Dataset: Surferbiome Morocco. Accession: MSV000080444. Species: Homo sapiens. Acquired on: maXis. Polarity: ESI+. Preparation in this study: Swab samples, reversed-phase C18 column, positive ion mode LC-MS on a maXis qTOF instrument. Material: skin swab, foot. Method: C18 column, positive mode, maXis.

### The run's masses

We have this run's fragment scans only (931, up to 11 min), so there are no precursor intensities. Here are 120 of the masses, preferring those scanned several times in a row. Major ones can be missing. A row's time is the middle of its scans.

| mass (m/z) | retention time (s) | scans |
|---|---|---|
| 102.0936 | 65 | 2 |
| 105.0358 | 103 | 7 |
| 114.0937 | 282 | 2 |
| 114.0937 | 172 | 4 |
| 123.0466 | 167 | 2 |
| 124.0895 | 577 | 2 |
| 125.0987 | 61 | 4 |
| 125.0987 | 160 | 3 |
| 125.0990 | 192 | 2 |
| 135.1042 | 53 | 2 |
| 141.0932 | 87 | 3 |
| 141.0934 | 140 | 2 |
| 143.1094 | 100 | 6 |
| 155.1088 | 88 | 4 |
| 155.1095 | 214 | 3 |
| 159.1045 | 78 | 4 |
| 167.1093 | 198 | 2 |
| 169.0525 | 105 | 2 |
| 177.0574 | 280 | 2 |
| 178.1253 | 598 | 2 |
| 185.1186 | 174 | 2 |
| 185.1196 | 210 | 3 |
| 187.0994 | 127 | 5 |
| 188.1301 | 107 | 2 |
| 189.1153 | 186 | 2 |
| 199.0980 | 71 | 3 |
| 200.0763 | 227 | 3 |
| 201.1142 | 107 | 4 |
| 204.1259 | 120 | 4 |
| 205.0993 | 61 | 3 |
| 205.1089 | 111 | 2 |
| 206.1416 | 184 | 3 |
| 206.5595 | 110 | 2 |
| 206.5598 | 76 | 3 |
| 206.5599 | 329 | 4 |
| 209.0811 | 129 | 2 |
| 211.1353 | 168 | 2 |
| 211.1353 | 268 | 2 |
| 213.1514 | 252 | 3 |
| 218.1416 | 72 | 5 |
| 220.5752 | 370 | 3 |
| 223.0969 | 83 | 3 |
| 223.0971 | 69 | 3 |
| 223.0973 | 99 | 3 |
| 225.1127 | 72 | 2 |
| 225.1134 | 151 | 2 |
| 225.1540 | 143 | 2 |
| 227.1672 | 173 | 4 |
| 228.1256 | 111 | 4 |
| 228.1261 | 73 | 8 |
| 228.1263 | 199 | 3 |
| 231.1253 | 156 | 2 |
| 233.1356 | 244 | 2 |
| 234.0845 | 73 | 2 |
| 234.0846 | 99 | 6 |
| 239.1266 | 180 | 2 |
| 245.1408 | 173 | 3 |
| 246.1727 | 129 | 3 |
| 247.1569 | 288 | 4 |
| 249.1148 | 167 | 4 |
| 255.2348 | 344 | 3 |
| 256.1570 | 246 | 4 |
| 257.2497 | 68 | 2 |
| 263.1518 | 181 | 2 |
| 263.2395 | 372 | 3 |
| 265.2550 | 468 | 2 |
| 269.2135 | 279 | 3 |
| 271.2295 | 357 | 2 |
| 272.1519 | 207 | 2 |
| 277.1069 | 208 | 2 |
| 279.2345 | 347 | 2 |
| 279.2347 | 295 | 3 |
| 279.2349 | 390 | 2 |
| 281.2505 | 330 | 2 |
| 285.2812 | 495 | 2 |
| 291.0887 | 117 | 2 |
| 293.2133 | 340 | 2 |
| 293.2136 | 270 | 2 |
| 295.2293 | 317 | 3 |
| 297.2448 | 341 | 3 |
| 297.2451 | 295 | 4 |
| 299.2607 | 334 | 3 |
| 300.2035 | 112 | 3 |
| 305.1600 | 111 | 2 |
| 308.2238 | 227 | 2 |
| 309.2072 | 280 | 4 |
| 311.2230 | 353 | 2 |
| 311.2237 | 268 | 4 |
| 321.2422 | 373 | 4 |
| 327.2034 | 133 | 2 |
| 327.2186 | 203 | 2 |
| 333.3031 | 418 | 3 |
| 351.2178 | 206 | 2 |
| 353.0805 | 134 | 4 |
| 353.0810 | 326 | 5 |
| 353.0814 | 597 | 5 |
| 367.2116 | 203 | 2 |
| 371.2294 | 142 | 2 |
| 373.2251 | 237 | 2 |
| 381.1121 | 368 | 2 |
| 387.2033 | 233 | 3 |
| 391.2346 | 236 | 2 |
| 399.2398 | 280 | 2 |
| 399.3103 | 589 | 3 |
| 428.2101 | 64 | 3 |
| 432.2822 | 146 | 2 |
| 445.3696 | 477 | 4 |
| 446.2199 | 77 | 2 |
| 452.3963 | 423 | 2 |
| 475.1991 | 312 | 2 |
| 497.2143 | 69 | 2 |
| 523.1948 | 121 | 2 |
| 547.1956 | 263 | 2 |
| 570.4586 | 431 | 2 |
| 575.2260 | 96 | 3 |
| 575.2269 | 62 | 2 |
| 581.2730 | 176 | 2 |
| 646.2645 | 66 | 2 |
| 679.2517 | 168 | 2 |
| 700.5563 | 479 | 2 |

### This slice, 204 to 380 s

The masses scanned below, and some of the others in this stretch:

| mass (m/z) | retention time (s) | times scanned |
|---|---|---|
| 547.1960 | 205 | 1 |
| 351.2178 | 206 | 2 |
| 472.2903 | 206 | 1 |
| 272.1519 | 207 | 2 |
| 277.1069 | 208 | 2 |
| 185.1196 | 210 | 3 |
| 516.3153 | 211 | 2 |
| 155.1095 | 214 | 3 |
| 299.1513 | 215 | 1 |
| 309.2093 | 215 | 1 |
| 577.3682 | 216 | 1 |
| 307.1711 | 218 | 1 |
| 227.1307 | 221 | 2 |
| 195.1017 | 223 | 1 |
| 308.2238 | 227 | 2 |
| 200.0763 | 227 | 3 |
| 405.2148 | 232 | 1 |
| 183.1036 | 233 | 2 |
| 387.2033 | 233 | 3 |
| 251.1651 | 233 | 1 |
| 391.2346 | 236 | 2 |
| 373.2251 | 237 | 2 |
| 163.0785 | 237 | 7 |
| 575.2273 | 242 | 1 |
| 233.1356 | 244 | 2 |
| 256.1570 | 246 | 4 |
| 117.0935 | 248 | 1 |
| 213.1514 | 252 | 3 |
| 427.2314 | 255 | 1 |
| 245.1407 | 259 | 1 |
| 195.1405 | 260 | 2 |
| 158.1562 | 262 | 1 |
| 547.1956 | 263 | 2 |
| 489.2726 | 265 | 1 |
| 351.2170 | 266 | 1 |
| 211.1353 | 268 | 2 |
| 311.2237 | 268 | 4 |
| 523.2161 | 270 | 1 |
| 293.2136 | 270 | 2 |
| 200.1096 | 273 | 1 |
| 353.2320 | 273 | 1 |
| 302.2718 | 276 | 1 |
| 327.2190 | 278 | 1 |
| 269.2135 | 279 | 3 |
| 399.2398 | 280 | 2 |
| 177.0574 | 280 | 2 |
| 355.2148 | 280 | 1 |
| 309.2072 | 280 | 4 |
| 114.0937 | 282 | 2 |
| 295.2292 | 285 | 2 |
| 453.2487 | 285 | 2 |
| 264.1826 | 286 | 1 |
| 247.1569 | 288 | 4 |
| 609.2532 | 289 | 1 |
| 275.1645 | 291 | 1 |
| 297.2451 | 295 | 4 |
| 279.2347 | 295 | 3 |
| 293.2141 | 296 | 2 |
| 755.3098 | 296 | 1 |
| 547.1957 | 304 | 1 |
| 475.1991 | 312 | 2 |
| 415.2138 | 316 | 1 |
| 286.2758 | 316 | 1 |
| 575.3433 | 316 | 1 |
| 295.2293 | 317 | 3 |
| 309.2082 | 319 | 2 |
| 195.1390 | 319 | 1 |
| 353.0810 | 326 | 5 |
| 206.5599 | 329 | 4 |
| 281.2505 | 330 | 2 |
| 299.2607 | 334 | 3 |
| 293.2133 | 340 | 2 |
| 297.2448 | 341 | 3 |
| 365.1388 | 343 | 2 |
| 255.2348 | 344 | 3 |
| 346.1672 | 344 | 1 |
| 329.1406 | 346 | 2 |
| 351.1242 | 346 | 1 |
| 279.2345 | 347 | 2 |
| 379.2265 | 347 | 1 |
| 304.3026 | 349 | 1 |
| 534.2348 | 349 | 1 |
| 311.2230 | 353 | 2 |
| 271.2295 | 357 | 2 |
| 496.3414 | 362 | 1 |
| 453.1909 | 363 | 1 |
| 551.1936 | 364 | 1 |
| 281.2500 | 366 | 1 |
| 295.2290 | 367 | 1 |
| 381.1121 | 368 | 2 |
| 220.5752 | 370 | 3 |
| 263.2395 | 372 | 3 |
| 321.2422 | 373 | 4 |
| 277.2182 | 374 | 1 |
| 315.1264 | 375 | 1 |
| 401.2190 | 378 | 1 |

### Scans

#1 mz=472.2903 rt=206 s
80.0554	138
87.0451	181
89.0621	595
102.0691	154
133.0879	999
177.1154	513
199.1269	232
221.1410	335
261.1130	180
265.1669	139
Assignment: Fragments with one fitting formula: 89.0621 C4H9O2+, 87.0451 C4H7O2+. No formula scored well. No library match.

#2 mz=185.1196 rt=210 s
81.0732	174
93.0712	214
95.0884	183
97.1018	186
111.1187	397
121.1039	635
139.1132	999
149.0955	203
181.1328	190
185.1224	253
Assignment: Ion formula C10H17O3+; adduct and structure open. Confidence 0.99.
Peak formulas, by exact mass: 93.0712: C7H9+ loss of C3H8O3; 97.1018: C7H13+ loss of C3H4O3; 111.1187: C8H15+ loss of C2H2O3; 121.1039: C9H13+ loss of CH2O2 + H2O; 139.1132: C9H15O+ loss of CH2O2

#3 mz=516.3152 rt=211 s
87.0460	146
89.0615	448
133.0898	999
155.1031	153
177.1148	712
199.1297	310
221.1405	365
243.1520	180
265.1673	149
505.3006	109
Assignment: Fragments with one fitting formula: 89.0615 C4H9O2+, 87.0460 C4H7O2+. No formula scored well. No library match.

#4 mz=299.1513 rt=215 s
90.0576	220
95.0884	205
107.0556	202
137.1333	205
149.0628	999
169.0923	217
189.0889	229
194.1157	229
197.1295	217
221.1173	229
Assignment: No formula scored well. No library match.

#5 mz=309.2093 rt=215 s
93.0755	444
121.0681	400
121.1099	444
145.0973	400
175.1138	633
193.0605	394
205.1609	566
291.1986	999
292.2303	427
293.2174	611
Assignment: Tentative composition C18H29O4+. Some main peaks are unassigned, so the spectrum may be mixed.

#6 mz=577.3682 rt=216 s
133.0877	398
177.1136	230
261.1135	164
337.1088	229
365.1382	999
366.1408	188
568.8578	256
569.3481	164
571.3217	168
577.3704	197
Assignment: Ranked ion formulas (unconfirmed): C28H54N2O8P+ 0.11. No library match.

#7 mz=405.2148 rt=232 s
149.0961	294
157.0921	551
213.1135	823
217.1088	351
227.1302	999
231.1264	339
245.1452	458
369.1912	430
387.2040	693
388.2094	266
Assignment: Tentative composition C19H33O9+.
Peak formulas, by exact mass: 149.0961: C10H13O+; 213.1135: C11H17O4+; 217.1088: C10H17O5+; 227.1302: C12H19O4+; 231.1264: C11H19O5+; 369.1912: C19H29O7+ loss of 2 H2O; 387.2040: C19H31O8+ loss of H2O

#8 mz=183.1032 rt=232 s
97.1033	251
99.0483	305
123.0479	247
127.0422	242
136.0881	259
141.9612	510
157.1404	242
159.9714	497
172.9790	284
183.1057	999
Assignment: Precursor loses C3H2O3 to 97.1033. Fragments with one fitting formula: 97.1033 C7H13+. No formula scored well. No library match.

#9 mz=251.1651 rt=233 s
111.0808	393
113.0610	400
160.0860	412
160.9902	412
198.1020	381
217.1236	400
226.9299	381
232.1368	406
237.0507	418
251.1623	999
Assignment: No formula scored well. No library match.

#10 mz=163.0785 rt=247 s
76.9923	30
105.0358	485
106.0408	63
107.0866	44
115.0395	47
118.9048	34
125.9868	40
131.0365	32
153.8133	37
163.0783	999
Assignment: Ion formula C10H11O2+; adduct and structure open. Confidence 1.00.
Structure candidates for C10H10O2 [M+H]+, most likely first: Allyl benzoate, C=CCOC(=O)c1ccccc1: 17%; Benzoylacetone, CC(=O)CC(=O)c1ccccc1: 17%; cyclopropyl benzoate, O=C(OC1CC1)c1ccccc1: 6%; 2-(oxiran-2-yl)-1-phenylethanone, O=C(CC1CO1)c1ccccc1: 3%; not listed: 57%
Peak formulas, by exact mass: 105.0358: C7H5O+ loss of C3H6O; 107.0866: C8H11+ loss of C2O2; 163.0783: C10H11O2+ precursor

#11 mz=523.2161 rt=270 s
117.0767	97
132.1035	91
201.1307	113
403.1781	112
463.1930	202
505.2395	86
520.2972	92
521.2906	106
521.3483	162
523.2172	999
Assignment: Precursor loses C2H4O2 to 463.1930. No formula scored well. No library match.

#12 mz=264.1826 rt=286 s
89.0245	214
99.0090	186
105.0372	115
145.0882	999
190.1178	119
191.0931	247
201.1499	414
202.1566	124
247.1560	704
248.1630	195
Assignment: Ion formula C12H26NO5+; adduct and structure open. This ion alone may not settle the call. Confidence 0.96.
Peak formulas, by exact mass: 89.0245: C3H5O3+; 99.0090: C4H3O3+; 145.0882: C7H13O3+; 191.0931: C8H15O5+ loss of C4H11N; 201.1499: C11H21O3+ loss of CH5NO2; 247.1560: C12H23O5+ loss of NH3

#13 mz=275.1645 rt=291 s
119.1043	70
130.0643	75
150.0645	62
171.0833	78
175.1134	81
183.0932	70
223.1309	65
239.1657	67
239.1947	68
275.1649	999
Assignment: Ranked ion formulas (unconfirmed): C17H23O3+ 0.20. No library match.

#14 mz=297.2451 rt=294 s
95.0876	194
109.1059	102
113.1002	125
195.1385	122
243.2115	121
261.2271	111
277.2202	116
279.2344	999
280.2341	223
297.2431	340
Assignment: Ion formula C18H33O3+; adduct and structure open. Confidence 1.00.
Peak formulas, by exact mass: 95.0876: C7H11+; 195.1385: C12H19O2+; 243.2115: C18H27+ loss of 3 H2O; 279.2344: C18H31O2+ loss of H2O; 297.2431: C18H33O3+ precursor

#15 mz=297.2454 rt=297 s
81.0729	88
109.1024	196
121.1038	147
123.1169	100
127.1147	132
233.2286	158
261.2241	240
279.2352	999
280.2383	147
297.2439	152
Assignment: Ion formula C18H33O3+; adduct and structure open. Confidence 1.00.
Peak formulas, by exact mass: 109.1024: C8H13+; 121.1038: C9H13+; 123.1169: C9H15+; 233.2286: C17H29+ loss of CH2O2 + H2O; 261.2241: C18H29O+ loss of 2 H2O; 279.2352: C18H31O2+ loss of H2O; 297.2439: C18H33O3+ precursor

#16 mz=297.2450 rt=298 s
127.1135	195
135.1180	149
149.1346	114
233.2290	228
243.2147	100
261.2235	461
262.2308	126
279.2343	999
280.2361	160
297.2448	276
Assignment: Ion formula C18H33O3+; adduct and structure open. Confidence 1.00.
Peak formulas, by exact mass: 127.1135: C8H15O+; 135.1180: C10H15+; 149.1346: C11H17+; 233.2290: C17H29+ loss of CH2O2 + H2O; 243.2147: C18H27+ loss of 3 H2O; 261.2235: C18H29O+ loss of 2 H2O; 279.2343: C18H31O2+ loss of H2O; 297.2448: C18H33O3+ precursor

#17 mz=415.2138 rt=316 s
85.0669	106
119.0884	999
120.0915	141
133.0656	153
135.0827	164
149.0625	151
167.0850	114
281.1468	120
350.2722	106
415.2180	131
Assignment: Tentative composition C24H31O6+. Some main peaks are unassigned, so the spectrum may be mixed.

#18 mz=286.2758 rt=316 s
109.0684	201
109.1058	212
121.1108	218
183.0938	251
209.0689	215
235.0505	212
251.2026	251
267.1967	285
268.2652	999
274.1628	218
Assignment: Tentative composition C17H36NO2+. Some main peaks are unassigned, so the spectrum may be mixed.

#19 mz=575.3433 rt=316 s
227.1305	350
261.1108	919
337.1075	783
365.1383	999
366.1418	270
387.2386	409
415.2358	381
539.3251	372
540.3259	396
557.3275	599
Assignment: Tentative composition C29H51O11+. A better scan would help confirm this.

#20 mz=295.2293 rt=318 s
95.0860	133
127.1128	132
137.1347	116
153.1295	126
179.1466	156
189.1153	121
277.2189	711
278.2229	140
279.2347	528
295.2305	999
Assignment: Ion formula C18H31O3+; adduct and structure open. Confidence 1.00.
Peak formulas, by exact mass: 95.0860: C7H11+; 127.1128: C8H15O+; 137.1347: C10H17+; 153.1295: C10H17O+; 277.2189: C18H29O2+ loss of H2O; 295.2305: C18H31O3+ precursor

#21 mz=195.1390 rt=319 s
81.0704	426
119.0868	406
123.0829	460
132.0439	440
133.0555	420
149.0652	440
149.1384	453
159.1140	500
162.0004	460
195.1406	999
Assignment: Ion formula C12H19O2+; adduct and structure open. Some main peaks are unassigned, so the spectrum may be mixed.

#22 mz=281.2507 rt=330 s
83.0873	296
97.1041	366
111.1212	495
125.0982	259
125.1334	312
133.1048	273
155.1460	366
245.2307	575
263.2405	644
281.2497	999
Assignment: Ion formula C18H33O2+; adduct and structure open. Confidence 0.97.
Peak formulas, by exact mass: 83.0873: C6H11+; 125.0982: C8H13O+; 125.1334: C9H17+; 155.1460: C10H19O+; 245.2307: C18H29+ loss of 2 H2O; 263.2405: C18H31O+ loss of H2O; 281.2497: C18H33O2+ precursor

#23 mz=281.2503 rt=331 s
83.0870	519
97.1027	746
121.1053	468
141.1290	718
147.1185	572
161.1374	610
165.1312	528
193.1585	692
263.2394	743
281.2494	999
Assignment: Ion formula C18H33O2+; adduct and structure open. Confidence 0.99.
Peak formulas, by exact mass: 83.0870: C6H11+; 97.1027: C7H13+; 141.1290: C9H17O+; 147.1185: C11H15+; 193.1585: C13H21O+ loss of C5H12O; 263.2394: C18H31O+ loss of H2O; 281.2494: C18H33O2+ precursor

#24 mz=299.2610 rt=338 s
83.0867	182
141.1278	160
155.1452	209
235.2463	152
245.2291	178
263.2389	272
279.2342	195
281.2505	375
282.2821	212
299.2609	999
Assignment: C18H35O3+; most likely C18H34O3 as [M+H]+. No structure assigned. Confidence 0.90.
Structure candidates for C18H34O3 [M+H]+, most likely first: FA 18:1+1O, CCCCCCCCC1OC1CCCCCCCC(=O)O: 16%; 9-Oxooctadecanoic acid, CCCCCCCCCC(=O)CCCCCCCC(=O)O: 11%; 10-Oxooctadecanoic acid, CCCCCCCCC(=O)CCCCCCCCC(=O)O: 4%; not listed: 69%
Peak formulas, by exact mass: 83.0867: C6H11+; 141.1278: C9H17O+; 155.1452: C10H19O+; 235.2463: C17H31+ loss of CH2O2 + H2O; 245.2291: C18H29+ loss of 3 H2O; 263.2389: C18H31O+ loss of 2 H2O; 281.2505: C18H33O2+ loss of H2O; 299.2609: C18H35O3+ precursor

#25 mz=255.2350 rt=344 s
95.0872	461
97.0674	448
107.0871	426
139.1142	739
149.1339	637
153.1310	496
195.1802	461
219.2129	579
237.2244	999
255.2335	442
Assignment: Ion formula C16H31O2+; adduct and structure open. Confidence 1.00.
Peak formulas, by exact mass: 95.0872: C7H11+; 107.0871: C8H11+; 139.1142: C9H15O+; 219.2129: C16H27+ loss of 2 H2O; 237.2244: C16H29O+ loss of H2O; 255.2335: C16H31O2+ precursor

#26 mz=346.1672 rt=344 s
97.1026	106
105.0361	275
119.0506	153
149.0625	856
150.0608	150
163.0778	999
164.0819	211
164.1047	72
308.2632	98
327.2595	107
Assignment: Ion formula C19H24NO5+; adduct and structure open. Confidence 0.96.
Peak formulas, by exact mass: 97.1026: C7H13+; 105.0361: C7H5O+; 119.0506: C8H7O+; 149.0625: C9H9O2+; 163.0778: C10H11O2+

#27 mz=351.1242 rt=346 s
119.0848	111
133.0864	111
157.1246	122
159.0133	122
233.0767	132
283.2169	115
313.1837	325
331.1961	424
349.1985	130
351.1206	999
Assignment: Ion formula C19H20NaO5+; adduct and structure open. This ion alone may not settle the call.

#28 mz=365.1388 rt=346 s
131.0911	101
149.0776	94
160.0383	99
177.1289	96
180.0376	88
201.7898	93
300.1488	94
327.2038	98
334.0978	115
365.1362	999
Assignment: Ion formula C20H22NaO5+; adduct and structure open. This ion alone may not settle the call.

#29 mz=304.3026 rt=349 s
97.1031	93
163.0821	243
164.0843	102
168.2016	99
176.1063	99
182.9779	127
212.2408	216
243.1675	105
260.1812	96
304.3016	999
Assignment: Tentative composition C21H38N+.

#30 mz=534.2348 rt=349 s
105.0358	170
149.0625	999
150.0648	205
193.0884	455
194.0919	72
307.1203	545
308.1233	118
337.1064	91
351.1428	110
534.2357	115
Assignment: C27H36NO10+; most likely C27H32O10 as [M+NH4]+. No structure assigned. Confidence 0.92. Likely class: Benzene and substituted derivatives.
Structure candidates for C27H32O10 [M+NH4]+, most likely first: O=C(CCCC(=O)OCCOCCOC(=O)c1ccccc1)OCCOCCOC(=O)c1ccccc1 (in silico): 20%; not listed: 80%
Peak formulas, by exact mass: 105.0358: C7H5O+; 149.0625: C9H9O2+; 193.0884: C11H13O3+; 307.1203: C16H19O6+; 534.2357: C27H36NO10+ precursor

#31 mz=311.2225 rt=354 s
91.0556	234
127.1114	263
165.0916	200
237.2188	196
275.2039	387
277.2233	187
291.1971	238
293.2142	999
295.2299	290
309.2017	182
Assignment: Tentative composition C18H31O4+. Confidence 0.80.
Peak formulas, by exact mass: 91.0556: C7H7+; 127.1114: C8H15O+; 165.0916: C10H13O2+; 275.2039: C18H27O2+ loss of 2 H2O; 293.2142: C18H29O3+ loss of H2O

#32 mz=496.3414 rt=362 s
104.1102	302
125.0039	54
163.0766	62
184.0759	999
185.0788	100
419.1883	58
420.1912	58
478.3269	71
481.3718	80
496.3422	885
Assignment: Ion formula C24H51NO7P+; adduct and structure open. Confidence 0.98. Likely class: Glycerophospholipids.
Peak formulas, by exact mass: 163.0766: C10H11O2+; 496.3422: C24H51NO7P+ precursor

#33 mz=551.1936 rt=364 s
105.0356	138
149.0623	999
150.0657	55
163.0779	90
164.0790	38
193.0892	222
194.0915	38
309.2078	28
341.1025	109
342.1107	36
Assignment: C30H31O10+; most likely C30H30O10 as [M+H]+. No structure assigned. Confidence 0.94.
Structure candidates for C30H30O10 [M+H]+, most likely first: O=C(OCCOCCOC(=O)c1ccccc1C(=O)OCCOCCOC(=O)c1ccccc1)c1ccccc1 (in silico): 22%; not listed: 78%
Peak formulas, by exact mass: 105.0356: C7H5O+; 149.0623: C9H9O2+; 163.0779: C10H11O2+; 193.0892: C11H13O3+; 341.1025: C19H17O6+

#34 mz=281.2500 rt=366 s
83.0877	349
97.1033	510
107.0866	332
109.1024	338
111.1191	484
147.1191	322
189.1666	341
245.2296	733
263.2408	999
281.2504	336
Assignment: C18H33O2+; most likely C18H32O2 as [M+H]+. No structure assigned. Confidence 0.82. Likely class: Fatty Acyls.
Peak formulas, by exact mass: 83.0877: C6H11+; 97.1033: C7H13+; 107.0866: C8H11+; 109.1024: C8H13+; 111.1191: C8H15+; 147.1191: C11H15+; 245.2296: C18H29+ loss of 2 H2O; 263.2408: C18H31O+ loss of H2O; 281.2504: C18H33O2+ precursor

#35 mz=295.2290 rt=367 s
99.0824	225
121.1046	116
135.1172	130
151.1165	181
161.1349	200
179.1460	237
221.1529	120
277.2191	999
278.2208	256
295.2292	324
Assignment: [M+H]+ of C18H30O3. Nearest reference: FA 18:3;O; the fit is partial. Only the carbons, unsaturation and extra oxygens of the chain are known.
Peak formulas, by exact mass: 99.0824: C6H11O+; 135.1172: C10H15+; 161.1349: C12H17+; 179.1460: C12H19O+; 277.2191: C18H29O2+ loss of H2O; 295.2292: C18H31O3+ precursor

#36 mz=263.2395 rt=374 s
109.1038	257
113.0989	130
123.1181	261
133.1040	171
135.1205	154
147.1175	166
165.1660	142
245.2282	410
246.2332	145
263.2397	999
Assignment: Ion formula C18H31O+; adduct and structure open. Confidence 0.99.
Peak formulas, by exact mass: 109.1038: C8H13+; 123.1181: C9H15+; 133.1040: C10H13+; 147.1175: C11H15+; 165.1660: C12H21+ loss of C6H10O; 245.2282: C18H29+ loss of H2O; 263.2397: C18H31O+ precursor

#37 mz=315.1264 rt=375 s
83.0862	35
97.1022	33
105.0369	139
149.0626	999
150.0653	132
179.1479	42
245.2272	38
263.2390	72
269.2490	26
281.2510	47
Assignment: Likely Diethylene glycol dibenzoate, O=C(OCCOCCOC(=O)c1ccccc1)c1ccccc1 (C18H18O5, [M+H]+). A better scan would help confirm this. Confidence 0.83.
Structure candidates for C18H18O5 [M+H]+, most likely first: Diethylene glycol dibenzoate, O=C(OCCOCCOC(=O)c1ccccc1)c1ccccc1: 83%; not listed: 17%
Peak formulas, by exact mass: 149.0626: C9H9O2+

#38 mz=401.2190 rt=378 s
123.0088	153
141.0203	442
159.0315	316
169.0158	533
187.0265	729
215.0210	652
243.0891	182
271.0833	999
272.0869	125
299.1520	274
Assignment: C20H33O8+; most likely C20H32O8 as [M+H]+. No structure assigned. Confidence 0.97. Likely class: Carboxylic acids and derivatives.
Peak formulas, by exact mass: 141.0203: C6H5O4+; 159.0315: C6H7O5+; 169.0158: C7H5O5+; 187.0265: C7H7O6+; 215.0210: C8H7O7+; 243.0891: C11H15O6+; 271.0833: C12H15O7+; 299.1520: C15H23O6+

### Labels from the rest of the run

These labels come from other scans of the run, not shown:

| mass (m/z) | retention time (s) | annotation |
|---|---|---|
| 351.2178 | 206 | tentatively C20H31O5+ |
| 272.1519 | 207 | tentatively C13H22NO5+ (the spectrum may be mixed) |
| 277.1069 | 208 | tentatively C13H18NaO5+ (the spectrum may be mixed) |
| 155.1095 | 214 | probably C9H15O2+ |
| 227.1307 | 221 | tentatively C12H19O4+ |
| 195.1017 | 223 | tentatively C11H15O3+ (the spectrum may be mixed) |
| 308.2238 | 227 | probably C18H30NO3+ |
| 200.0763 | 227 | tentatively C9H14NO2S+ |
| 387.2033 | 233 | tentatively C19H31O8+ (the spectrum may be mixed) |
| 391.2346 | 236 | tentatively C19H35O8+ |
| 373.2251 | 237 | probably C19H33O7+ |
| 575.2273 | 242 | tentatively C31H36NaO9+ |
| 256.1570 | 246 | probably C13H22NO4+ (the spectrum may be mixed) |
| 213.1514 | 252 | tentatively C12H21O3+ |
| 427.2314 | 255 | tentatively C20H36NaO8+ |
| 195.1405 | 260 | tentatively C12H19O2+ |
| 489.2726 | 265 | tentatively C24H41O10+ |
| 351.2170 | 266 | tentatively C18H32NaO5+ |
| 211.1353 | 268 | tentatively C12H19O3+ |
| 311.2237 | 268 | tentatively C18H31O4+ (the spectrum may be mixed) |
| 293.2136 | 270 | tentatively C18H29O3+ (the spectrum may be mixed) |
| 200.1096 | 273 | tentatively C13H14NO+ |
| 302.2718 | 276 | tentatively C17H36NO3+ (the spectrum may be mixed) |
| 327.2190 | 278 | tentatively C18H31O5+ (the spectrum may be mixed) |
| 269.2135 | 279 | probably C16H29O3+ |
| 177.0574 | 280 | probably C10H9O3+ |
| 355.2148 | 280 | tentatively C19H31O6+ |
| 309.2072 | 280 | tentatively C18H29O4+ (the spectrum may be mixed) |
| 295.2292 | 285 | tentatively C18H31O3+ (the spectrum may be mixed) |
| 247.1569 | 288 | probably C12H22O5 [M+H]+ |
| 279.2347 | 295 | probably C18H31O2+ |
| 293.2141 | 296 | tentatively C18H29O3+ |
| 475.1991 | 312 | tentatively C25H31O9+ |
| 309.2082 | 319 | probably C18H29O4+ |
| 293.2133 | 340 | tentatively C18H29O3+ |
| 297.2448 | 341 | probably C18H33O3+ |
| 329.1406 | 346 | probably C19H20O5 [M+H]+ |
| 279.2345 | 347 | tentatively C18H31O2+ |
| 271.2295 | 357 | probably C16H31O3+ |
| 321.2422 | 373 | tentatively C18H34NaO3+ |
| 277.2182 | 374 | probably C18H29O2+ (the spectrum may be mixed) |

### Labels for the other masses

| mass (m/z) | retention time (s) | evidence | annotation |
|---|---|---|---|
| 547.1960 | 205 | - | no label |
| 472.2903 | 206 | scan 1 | no label |
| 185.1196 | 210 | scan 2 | C10H17O3+ |
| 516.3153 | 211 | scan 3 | no label |
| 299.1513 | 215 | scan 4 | no label |
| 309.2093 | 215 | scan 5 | tentatively C18H29O4+ (the spectrum may be mixed) |
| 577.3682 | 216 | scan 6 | no label |
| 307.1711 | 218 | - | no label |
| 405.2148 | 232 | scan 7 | tentatively C19H33O9+ |
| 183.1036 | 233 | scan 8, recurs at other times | no label (perhaps background, or a peak's tail) |
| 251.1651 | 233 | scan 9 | no label |
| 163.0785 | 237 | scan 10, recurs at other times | C10H11O2+ (perhaps background, or a peak's tail) |
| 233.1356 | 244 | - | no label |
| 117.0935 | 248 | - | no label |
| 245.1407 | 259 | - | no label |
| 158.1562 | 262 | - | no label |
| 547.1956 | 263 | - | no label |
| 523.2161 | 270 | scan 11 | no label |
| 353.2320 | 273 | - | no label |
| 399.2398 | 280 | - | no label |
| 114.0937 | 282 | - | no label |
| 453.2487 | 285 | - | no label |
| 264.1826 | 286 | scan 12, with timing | probably [M+NH4]+ of the molecule that gives 247.1569 (C12H22O5) |
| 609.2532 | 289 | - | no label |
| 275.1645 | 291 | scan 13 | no label |
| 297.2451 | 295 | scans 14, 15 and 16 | C18H33O3+ |
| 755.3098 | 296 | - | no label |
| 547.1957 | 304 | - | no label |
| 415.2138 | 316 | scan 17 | tentatively C24H31O6+ (the spectrum may be mixed) |
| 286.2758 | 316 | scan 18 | tentatively C17H36NO2+ (the spectrum may be mixed) |
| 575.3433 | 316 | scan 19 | tentatively C29H51O11+ |
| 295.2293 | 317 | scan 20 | C18H31O3+ |
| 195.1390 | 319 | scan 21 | probably C12H19O2+ (the spectrum may be mixed) |
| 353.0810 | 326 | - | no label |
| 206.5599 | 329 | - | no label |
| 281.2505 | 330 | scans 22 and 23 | C18H33O2+ |
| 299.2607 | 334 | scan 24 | probably C18H34O3 [M+H]+ |
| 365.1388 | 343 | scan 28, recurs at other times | probably C20H22NaO5+ (perhaps background, or a peak's tail) |
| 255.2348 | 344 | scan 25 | C16H31O2+ |
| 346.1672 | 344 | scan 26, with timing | probably [M+NH4]+ of the molecule that gives 329.1406 (C19H20O5) |
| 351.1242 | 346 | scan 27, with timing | probably [M+Na]+ of the molecule that gives 329.1406 (C19H20O5) |
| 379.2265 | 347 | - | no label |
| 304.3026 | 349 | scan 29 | tentatively C21H38N+ |
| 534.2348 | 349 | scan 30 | probably C27H32O10 [M+NH4]+ |
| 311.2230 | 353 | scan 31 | tentatively C18H31O4+ |
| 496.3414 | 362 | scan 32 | C24H51NO7P+ |
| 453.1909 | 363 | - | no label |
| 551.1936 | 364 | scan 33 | probably C30H30O10 [M+H]+ |
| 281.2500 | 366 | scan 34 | probably C18H32O2 [M+H]+ |
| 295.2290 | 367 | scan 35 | tentatively FA 18:3;O or an isomer, C18H30O3 [M+H]+ |
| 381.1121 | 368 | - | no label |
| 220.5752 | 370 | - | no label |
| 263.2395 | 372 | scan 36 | C18H31O+ |
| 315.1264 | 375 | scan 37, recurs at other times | likely Diethylene glycol dibenzoate, C18H18O5 [M+H]+, usually a lab contaminant (perhaps background, or a peak's tail) |
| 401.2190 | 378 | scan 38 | probably C20H32O8 [M+H]+ |

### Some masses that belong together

- At 288 s, 2 masses probably come from one molecule, C12H22O5: 247.1569 [M+H]+ and 264.1826 [M+NH4]+.
- At 346 s, 3 masses probably come from one molecule, C19H20O5: 329.1406 [M+H]+, 351.1242 [M+Na]+ and 346.1672 [M+NH4]+.